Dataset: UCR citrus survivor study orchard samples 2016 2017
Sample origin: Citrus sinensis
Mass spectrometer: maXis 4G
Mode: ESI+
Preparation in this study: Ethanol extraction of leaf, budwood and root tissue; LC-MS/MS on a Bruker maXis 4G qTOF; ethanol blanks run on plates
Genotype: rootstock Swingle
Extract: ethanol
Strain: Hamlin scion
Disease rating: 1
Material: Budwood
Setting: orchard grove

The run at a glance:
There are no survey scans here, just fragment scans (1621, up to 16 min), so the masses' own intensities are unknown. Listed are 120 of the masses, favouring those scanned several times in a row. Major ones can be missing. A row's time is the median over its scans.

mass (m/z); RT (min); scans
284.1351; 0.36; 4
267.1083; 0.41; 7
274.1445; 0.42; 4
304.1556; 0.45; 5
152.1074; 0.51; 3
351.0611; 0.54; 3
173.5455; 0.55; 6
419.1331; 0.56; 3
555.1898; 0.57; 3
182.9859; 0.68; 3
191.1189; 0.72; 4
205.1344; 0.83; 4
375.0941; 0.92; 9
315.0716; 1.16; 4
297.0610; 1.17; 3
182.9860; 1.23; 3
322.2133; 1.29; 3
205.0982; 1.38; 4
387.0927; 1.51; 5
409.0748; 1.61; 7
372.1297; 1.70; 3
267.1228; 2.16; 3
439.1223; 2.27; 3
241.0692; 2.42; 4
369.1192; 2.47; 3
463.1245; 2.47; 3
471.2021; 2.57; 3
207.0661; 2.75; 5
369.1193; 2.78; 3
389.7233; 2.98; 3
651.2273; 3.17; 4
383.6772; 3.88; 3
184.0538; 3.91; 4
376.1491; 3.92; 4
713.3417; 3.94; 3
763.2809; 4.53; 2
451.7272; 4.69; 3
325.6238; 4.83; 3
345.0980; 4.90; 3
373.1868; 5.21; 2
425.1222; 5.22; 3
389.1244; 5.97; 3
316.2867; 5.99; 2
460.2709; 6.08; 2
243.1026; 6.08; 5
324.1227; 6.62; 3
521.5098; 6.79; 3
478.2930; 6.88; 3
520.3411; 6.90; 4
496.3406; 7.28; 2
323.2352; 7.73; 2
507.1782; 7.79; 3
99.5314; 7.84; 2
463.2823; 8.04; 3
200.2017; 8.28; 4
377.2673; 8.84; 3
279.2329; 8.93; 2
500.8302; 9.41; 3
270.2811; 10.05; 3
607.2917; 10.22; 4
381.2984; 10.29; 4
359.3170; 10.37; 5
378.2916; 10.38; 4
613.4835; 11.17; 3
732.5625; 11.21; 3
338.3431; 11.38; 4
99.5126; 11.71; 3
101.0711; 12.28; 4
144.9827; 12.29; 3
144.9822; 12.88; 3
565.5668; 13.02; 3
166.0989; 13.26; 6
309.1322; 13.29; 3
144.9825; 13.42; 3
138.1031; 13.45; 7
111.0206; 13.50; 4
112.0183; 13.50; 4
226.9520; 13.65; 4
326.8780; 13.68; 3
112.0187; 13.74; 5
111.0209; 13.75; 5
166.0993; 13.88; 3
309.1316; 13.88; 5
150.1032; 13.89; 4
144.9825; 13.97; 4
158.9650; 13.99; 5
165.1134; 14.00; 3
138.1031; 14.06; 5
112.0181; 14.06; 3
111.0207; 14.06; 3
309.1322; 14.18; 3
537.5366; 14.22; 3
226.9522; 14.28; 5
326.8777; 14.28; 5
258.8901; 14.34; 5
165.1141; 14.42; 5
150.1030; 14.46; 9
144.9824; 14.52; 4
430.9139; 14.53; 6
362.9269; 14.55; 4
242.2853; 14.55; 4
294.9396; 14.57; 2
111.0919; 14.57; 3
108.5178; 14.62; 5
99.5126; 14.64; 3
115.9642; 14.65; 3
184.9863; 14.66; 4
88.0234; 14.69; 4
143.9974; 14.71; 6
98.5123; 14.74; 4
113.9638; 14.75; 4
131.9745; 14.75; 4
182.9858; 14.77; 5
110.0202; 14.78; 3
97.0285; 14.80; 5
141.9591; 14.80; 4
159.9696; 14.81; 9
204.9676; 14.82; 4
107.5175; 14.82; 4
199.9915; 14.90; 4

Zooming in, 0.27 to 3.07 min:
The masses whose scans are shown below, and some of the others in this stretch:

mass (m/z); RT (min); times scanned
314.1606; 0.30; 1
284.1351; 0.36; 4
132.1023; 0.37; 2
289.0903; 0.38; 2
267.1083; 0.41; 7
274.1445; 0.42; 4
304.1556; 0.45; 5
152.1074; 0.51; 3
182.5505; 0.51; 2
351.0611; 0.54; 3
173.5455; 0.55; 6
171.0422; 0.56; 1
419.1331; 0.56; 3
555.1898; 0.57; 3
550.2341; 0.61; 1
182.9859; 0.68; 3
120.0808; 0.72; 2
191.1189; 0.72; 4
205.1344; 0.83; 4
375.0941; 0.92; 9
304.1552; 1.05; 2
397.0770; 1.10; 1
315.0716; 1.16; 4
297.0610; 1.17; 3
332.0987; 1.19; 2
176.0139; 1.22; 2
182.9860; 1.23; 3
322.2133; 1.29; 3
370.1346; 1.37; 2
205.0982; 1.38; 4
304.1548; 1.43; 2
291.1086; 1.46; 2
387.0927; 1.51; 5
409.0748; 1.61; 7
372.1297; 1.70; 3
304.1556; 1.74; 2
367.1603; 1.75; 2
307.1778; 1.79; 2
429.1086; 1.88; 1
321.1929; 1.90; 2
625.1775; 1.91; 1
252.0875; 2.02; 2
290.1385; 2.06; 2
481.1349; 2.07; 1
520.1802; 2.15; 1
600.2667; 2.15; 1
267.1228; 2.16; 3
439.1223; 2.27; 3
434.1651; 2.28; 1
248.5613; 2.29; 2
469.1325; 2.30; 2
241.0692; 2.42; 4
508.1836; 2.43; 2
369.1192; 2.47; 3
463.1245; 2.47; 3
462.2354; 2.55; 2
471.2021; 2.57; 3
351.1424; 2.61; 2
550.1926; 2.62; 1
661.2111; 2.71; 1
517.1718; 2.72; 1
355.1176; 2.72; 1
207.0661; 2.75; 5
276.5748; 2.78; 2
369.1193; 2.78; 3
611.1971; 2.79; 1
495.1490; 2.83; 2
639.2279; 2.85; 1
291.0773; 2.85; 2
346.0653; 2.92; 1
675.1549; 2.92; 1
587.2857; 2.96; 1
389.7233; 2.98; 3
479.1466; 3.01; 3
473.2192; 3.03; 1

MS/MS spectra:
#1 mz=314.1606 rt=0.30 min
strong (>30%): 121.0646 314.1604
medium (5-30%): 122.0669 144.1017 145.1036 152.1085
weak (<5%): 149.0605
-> C15H24NO6+; most likely C15H23NO6 as [M+H]+. No structure assigned.
Assigned peaks:
  121.0646 C8H9O+
  144.1017 C7H14NO2+
  149.0605 C9H9O2+
  314.1604 C15H24NO6+ (precursor)
Candidates for C15H23NO6 [M+H]+, with the chance of each:
  0.19 CNCCc1ccc(OC2OC(CO)C(O)C(O)C2O)cc1 (in silico)
  0.81 something else

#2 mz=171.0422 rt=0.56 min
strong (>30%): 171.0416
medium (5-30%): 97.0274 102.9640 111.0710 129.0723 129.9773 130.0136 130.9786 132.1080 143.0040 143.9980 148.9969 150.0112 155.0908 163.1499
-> Ion formula probably C9H8NaO2+. This ion alone may not settle the call.

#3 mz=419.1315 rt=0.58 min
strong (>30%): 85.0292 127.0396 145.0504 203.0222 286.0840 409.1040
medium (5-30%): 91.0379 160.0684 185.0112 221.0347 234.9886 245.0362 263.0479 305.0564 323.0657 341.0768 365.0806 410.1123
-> By mass alone: 91.0379 C3H7O3+, 85.0292 C4H5O2+. No confident formula. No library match.

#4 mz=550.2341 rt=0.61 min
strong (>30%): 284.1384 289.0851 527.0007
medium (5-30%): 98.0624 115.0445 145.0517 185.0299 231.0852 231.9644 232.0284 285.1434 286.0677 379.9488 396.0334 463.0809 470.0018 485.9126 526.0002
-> Ion formula probably C20H40NO16+. This ion alone may not settle the call.
Assigned peaks:
  185.0299 C4H9O8+
  231.0852 C10H15O6+
  232.0284 C4H10NO10+
  289.0851 C19H13O3+

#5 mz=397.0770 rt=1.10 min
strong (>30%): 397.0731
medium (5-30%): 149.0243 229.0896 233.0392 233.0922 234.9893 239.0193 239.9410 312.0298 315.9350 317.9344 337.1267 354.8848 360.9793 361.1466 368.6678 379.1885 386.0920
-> Ion formula probably C15H18NaO11+. This ion alone may not settle the call.

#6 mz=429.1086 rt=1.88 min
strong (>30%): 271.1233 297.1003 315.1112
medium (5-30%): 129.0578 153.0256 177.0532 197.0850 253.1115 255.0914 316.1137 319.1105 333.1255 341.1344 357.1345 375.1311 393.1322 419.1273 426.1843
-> Precursor loses HCl to 393.1322. No confident formula. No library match.

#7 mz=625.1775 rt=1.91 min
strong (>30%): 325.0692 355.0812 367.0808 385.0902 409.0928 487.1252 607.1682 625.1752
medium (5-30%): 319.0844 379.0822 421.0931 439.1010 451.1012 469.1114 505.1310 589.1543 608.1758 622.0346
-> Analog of 5,7-dihydroxy-3-(4-hydroxyphenyl)-6,8-bis[3,4,5-trihydroxy-6-(hydroxymethyl)oxan-2-yl]chromen-4-one (O=c1c(-c2ccc(O)cc2)coc2c(C3OC(CO)C(O)C(O)C3O)c(O)c(C3OC(CO)C(O)C(O)C3O)c(O)c12); mass difference +30.0106, +CH2O. Ion C28H33O16+, neutral C28H32O16. The scaffold is a hypothesis.
Assigned peaks:
  325.0692 C18H13O6+
  355.0812 C19H15O7+
  367.0808 C20H15O7+
  385.0902 C20H17O8+
  505.1310 C24H25O12+
  589.1543 C28H29O14+
  607.1682 C28H31O15+
  625.1752 C28H33O16+ (precursor)

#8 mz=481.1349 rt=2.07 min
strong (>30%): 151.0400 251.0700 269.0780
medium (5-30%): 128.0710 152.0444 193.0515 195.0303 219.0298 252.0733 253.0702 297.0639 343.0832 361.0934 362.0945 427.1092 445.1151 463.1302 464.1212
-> C22H25O12+; most likely C22H24O12 as [M+H]+. No structure assigned.
Assigned peaks:
  151.0400 C8H7O3+
  195.0303 C9H7O5+
  219.0298 C11H7O5+
  251.0700 C16H11O3+
  253.0702 C12H13O6+
  269.0780 C16H13O4+
  343.0832 C18H15O7+
  361.0934 C18H17O8+
  445.1151 C22H21O10+

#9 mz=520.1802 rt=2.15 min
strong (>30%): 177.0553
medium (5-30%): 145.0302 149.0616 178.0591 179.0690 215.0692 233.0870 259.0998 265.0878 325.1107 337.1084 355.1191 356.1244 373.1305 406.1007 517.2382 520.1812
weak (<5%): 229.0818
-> C25H30NO11+; most likely C25H29NO11 as [M+H]+. No structure assigned. Likely class: Carboxylic acids and derivatives.
Assigned peaks:
  177.0553 C10H9O3+
  179.0690 C10H11O3+
  215.0692 C13H11O3+
  259.0998 C8H19O9+
  325.1107 C12H21O10+
  337.1084 C20H17O5+
  355.1191 C20H19O6+
  520.1812 C25H30NO11+ (precursor)
Candidates for C25H29NO11 [M+H]+, with the chance of each:
  0.21 COc1cc(C(O)C(CO)Oc2ccc(C=CC(=O)NC(CCC(=O)O)C(=O)O)cc2OC)ccc1O (in silico)
  0.79 something else

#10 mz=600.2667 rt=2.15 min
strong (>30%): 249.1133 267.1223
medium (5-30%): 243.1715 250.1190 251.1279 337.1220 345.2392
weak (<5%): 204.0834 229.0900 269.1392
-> [M+NH4]+ of C28H38O13; a weak lead is Lyoniresinol 9'-glucoside, COc1cc(C2c3c(cc(OC)c(O)c3OC)CC(CO)C2COC2OC(CO)C(O)C(O)C2O)cc(OC)c1O or something close to it. Likely class: Lignan glycosides.
Assigned peaks:
  229.0900 C7H17O8+
  249.1133 C14H17O4+
  251.1279 C14H19O4+
  267.1223 C14H19O5+
  269.1392 C14H21O5+
  345.2392 C22H33O3+

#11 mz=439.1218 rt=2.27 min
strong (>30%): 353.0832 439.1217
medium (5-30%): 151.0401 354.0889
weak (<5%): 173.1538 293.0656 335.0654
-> C18H24NaO11+; most likely C18H24O11 as [M+Na]+. No structure assigned. Likely class: Tannins.
Assigned peaks:
  151.0401 C8H7O3+
  173.1538 C10H21O2+
  293.0656 C14H13O7+
  439.1217 C18H24NaO11+ (precursor)
Candidates for C18H24O11 [M+Na]+, with the chance of each:
  0.22 COc1cc(C(=O)OCC2OC(OC(C)(C)C(=O)O)C(O)C(O)C2O)ccc1O (in silico)
  0.78 something else

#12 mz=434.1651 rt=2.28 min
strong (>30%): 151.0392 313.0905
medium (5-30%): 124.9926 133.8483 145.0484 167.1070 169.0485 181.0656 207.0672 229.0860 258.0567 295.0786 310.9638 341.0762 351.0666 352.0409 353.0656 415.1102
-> Comes out with scan 11, and the two masses fit one molecule, C18H24O11, as [M+Na]+ there and [M+NH4]+ here. That would make the ion C18H28NO11+.
Assigned peaks:
  145.0484 C6H9O4+
  151.0392 C8H7O3+
  167.1070 C10H15O2+
  169.0485 C8H9O4+
  181.0656 C13H9O+
  229.0860 C14H13O3+
  313.0905 C14H17O8+

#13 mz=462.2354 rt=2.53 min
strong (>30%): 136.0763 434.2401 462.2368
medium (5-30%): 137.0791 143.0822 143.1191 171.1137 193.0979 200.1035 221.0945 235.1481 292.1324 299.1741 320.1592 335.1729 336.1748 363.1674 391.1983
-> C22H32N5O6+; most likely C22H31N5O6 as [M+H]+. No structure assigned. Likely class: Carboxylic acids and derivatives.
Assigned peaks:
  136.0763 C8H10NO+
  143.0822 C6H11N2O2+
  143.1191 C7H15N2O+
  171.1137 C8H15N2O2+
  193.0979 C10H13N2O2+
  200.1035 C8H14N3O3+
  235.1481 C18H19+
  292.1324 C19H18NO2+
  299.1741 C18H23N2O2+
  320.1592 C16H22N3O4+
  363.1674 C17H23N4O5+
  391.1983 C19H27N4O5+
  434.2401 C21H32N5O5+
  462.2368 C22H32N5O6+ (precursor)

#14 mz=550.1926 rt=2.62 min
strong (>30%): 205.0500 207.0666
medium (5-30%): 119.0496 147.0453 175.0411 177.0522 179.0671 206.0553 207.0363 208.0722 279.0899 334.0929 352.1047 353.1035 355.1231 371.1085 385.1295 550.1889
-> C26H32NO12+; most likely C26H31NO12 as [M+H]+. No structure assigned.
Assigned peaks:
  119.0496 C8H7O+
  205.0500 C11H9O4+
  207.0666 C11H11O4+
  334.0929 C16H16NO7+
  352.1047 C16H18NO8+
  353.1035 C20H17O6+
  355.1231 C13H23O11+
  385.1295 C21H21O7+
  550.1889 C26H32NO12+ (precursor)
Candidates for C26H31NO12 [M+H]+, with the chance of each:
  0.15 COc1cc(C(O)C(CO)Oc2c(OC)cc(C=CC(=O)NC(CCC(=O)O)C(=O)O)cc2OC)ccc1O (in silico)
  0.85 something else

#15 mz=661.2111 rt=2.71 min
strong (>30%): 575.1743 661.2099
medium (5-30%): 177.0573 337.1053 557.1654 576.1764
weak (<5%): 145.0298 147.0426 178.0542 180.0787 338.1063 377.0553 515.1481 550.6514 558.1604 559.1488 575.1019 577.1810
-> C30H38NaO15+; most likely C30H38O15 as [M+Na]+. No structure assigned.
Assigned peaks:
  337.1053 C18H18NaO5+
  515.1481 C24H28NaO11+
  559.1488 C27H27O13+
  575.1019 C24H24NaO15+
  661.2099 C30H38NaO15+ (precursor)

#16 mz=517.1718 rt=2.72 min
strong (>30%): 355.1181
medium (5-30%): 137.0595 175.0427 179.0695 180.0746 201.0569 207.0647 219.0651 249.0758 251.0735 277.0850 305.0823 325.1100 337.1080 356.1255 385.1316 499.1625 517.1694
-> Ion formula probably C26H29O11+.
Assigned peaks:
  137.0595 C8H9O2+
  179.0695 C10H11O3+
  207.0647 C11H11O4+
  219.0651 C12H11O4+
  249.0758 C13H13O5+
  251.0735 C9H15O8+
  277.0850 C18H13O3+
  305.0823 C19H13O4+
  325.1100 C12H21O10+
  337.1080 C20H17O5+
  355.1181 C20H19O6+
  499.1625 C26H27O10+
  517.1694 C26H29O11+ (precursor)

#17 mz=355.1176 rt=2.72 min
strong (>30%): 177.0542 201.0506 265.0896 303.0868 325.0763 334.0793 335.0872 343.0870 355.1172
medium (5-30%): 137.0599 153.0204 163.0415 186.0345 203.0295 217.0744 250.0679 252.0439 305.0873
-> Ion formula probably C20H19O6+. A better scan would help confirm this. Some main peaks are unassigned, so the spectrum may be mixed.

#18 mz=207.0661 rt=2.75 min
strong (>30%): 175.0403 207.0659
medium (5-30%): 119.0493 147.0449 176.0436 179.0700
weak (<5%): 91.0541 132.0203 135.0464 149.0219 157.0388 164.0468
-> Composition C11H11O4+; not identified further.

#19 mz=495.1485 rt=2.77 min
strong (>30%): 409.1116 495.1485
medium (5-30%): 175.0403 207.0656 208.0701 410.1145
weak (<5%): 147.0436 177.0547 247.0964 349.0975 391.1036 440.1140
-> [M+Na]+ of C21H28O12; probably COc1cc(C=CC(=O)OCC2OC(OC(C)(C)C(=O)O)C(O)C(O)C2O)cc(OC)c1O or a near isomer. Likely class: Cinnamic acids and derivatives.
Assigned peaks:
  147.0436 C9H7O2+
  177.0547 C10H9O3+
  207.0656 C11H11O4+
  247.0964 C14H15O4+
  391.1036 C19H19O9+
  495.1485 C21H28NaO12+ (precursor)

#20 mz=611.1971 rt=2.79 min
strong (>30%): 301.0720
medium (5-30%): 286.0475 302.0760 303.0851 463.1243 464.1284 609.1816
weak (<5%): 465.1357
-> [M+H]+ of C28H34O15; probably Hesperidin, COc1ccc(C2CC(=O)c3c(O)cc(OC4OC(COC5OC(C)C(O)C(O)C5O)C(O)C(O)C4O)cc3O2)cc1O or a near isomer. Likely class: Flavonoids.
Assigned peaks:
  301.0720 C16H13O6+
  303.0851 C16H15O6+
  463.1243 C22H23O11+
  465.1357 C22H25O11+
Candidates for C28H34O15 [M+H]+, with the chance of each:
  0.35 Hesperidin, COc1ccc(C2CC(=O)c3c(O)cc(OC4OC(COC5OC(C)C(O)C(O)C5O)C(O)C(O)C4O)cc3O2)cc1O
  0.04 Neohesperidin, COc1ccc(C2CC(=O)c3c(O)cc(OC4OC(CO)C(O)C(O)C4OC4OC(C)C(O)C(O)C4O)cc3O2)cc1O
  0.04 Clematin, COc1cc(C2CC(=O)c3c(O)cc(OC4OC(COC5OC(C)C(O)C(O)C5O)C(O)C(O)C4O)cc3O2)ccc1O
  0.04 COc1ccc(C=CC(=O)c2c(O)cc(OC3OC(CO)C(O)C(O)C3OC3OC(C)C(O)C(O)C3O)cc2O)cc1O
  0.53 something else

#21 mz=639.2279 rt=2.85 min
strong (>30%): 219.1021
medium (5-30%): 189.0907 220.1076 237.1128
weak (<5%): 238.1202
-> C30H39O15+; most likely C30H38O15 as [M+H]+. No structure assigned. Likely class: Lignan glycosides.
Assigned peaks:
  189.0907 C12H13O2+
  219.1021 C13H15O3+
  237.1128 C13H17O4+

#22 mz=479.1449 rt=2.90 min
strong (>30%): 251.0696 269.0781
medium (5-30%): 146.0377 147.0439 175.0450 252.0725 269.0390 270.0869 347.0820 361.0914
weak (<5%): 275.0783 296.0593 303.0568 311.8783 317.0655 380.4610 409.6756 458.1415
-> Composition C28H24NaO6+; not identified further. A better scan would help confirm this.
Assigned peaks:
  147.0439 C9H7O2+

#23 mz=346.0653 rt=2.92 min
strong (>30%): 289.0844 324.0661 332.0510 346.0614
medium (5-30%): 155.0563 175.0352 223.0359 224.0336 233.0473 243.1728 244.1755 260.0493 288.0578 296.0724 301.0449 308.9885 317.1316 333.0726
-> Precursor loses CH3NO to 301.0449. No confident formula. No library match.

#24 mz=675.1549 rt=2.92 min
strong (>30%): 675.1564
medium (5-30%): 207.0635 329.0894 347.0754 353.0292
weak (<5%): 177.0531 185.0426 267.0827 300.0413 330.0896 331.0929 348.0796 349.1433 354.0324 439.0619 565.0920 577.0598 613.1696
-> Ion formula probably C29H32NaO17+.
Assigned peaks:
  267.0827 C11H16NaO6+
  675.1564 C29H32NaO17+ (precursor)

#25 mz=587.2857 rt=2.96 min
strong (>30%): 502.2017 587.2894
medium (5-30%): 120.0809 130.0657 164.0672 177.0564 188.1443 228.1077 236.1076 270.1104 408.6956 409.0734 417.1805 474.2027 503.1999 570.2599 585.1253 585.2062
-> C33H39N4O6+; most likely C33H38N4O6 as [M+H]+. No structure assigned. A better scan would help confirm this.
Assigned peaks:
  120.0809 C8H10N+
  130.0657 C9H8N+
  164.0672 C4H10N3O4+
  188.1443 C13H18N+
  236.1076 C16H14NO+
  417.1805 C25H25N2O4+
  570.2599 C33H36N3O6+
  587.2894 C33H39N4O6+ (precursor)

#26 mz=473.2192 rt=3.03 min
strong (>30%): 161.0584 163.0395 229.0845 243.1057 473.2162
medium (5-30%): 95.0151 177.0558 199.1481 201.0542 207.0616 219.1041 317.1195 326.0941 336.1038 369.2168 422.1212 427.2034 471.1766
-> Composition C26H33O8+; not identified further. A better scan would help confirm this. Some main peaks are unassigned, so the spectrum may be mixed.

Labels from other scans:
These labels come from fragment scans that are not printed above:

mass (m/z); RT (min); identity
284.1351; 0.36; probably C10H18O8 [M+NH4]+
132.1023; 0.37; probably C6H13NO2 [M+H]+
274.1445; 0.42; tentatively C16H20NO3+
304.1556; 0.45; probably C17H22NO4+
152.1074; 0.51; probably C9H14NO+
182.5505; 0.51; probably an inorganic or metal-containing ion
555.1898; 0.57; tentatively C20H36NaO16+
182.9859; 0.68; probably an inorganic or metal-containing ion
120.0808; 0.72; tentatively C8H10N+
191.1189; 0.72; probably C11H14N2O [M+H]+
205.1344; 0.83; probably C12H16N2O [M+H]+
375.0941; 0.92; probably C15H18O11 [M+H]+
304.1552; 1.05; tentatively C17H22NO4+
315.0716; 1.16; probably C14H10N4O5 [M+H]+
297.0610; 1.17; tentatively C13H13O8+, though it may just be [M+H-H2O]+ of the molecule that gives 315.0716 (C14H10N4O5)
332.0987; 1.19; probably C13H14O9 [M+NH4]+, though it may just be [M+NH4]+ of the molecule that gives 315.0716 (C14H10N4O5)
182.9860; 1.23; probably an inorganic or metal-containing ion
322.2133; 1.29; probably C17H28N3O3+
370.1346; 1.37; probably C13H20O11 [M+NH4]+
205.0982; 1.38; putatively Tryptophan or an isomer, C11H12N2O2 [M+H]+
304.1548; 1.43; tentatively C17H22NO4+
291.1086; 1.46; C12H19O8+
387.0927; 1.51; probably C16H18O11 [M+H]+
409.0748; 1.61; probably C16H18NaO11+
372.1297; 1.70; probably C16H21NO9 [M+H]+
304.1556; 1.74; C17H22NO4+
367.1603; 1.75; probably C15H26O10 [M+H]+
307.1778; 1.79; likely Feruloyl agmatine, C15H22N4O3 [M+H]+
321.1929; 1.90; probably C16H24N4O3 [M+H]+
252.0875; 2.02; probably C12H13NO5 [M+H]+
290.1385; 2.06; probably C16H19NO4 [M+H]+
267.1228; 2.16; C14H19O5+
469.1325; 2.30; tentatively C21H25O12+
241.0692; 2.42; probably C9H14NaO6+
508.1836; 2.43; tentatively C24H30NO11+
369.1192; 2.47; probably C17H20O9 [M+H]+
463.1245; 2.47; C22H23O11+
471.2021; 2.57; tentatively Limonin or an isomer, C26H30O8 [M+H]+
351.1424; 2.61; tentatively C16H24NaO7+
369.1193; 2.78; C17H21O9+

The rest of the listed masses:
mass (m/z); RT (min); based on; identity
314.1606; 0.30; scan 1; probably C15H23NO6 [M+H]+
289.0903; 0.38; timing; probably [M+Na]+ of the molecule that gives 284.1351 (C10H18O8)
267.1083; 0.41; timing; probably [M+H]+ of the molecule that gives 284.1351 (C10H18O8)
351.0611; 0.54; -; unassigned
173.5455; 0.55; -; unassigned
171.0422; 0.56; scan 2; tentatively C9H8NaO2+
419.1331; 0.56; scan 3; unassigned
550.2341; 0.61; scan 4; tentatively C20H40NO16+
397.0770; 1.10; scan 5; tentatively C15H18NaO11+
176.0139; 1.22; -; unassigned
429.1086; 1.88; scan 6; unassigned
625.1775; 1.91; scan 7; C28H33O16+
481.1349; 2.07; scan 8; probably C22H24O12 [M+H]+
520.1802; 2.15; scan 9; probably C25H29NO11 [M+H]+
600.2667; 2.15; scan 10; tentatively Lyoniresinol 9'-glucoside or an isomer, C28H38O13 [M+NH4]+
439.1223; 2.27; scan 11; probably C18H24O11 [M+Na]+
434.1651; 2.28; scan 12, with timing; probably [M+NH4]+ of the molecule that gives 439.1223 (C18H24O11)
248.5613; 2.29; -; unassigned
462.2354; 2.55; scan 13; probably C22H31N5O6 [M+H]+
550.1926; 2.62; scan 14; probably C26H31NO12 [M+H]+
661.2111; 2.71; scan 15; probably C30H38O15 [M+Na]+
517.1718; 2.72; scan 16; tentatively C26H29O11+
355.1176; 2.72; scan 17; tentatively C20H19O6+ (the spectrum may be mixed)
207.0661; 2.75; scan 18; probably C11H11O4+
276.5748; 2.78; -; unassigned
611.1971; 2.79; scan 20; likely Hesperidin or an isomer, C28H34O15 [M+H]+
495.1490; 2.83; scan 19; likely COc1cc(C=CC(=O)OCC2OC(OC(C)(C)C(=O)O)C(O)C(O)C2O)cc(OC)c1O or an isomer, C21H28O12 [M+Na]+
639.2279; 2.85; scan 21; probably C30H38O15 [M+H]+
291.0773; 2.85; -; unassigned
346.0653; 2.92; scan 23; unassigned
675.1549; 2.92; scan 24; tentatively C29H32NaO17+
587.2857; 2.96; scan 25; probably C33H38N4O6 [M+H]+
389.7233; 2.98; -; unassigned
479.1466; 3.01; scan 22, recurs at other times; probably C28H24NaO6+ (perhaps background, or a peak's tail)
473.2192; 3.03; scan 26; probably C26H33O8+ (the spectrum may be mixed)

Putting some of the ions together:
- At 0.36 min, 3 masses probably come from one molecule, C10H18O8: 284.1351 [M+NH4]+, 267.1083 [M+H]+ and 289.0903 [M+Na]+.
- At 2.27 min, 2 masses probably come from one molecule, C18H24O11: 439.1223 [M+Na]+ and 434.1651 [M+NH4]+.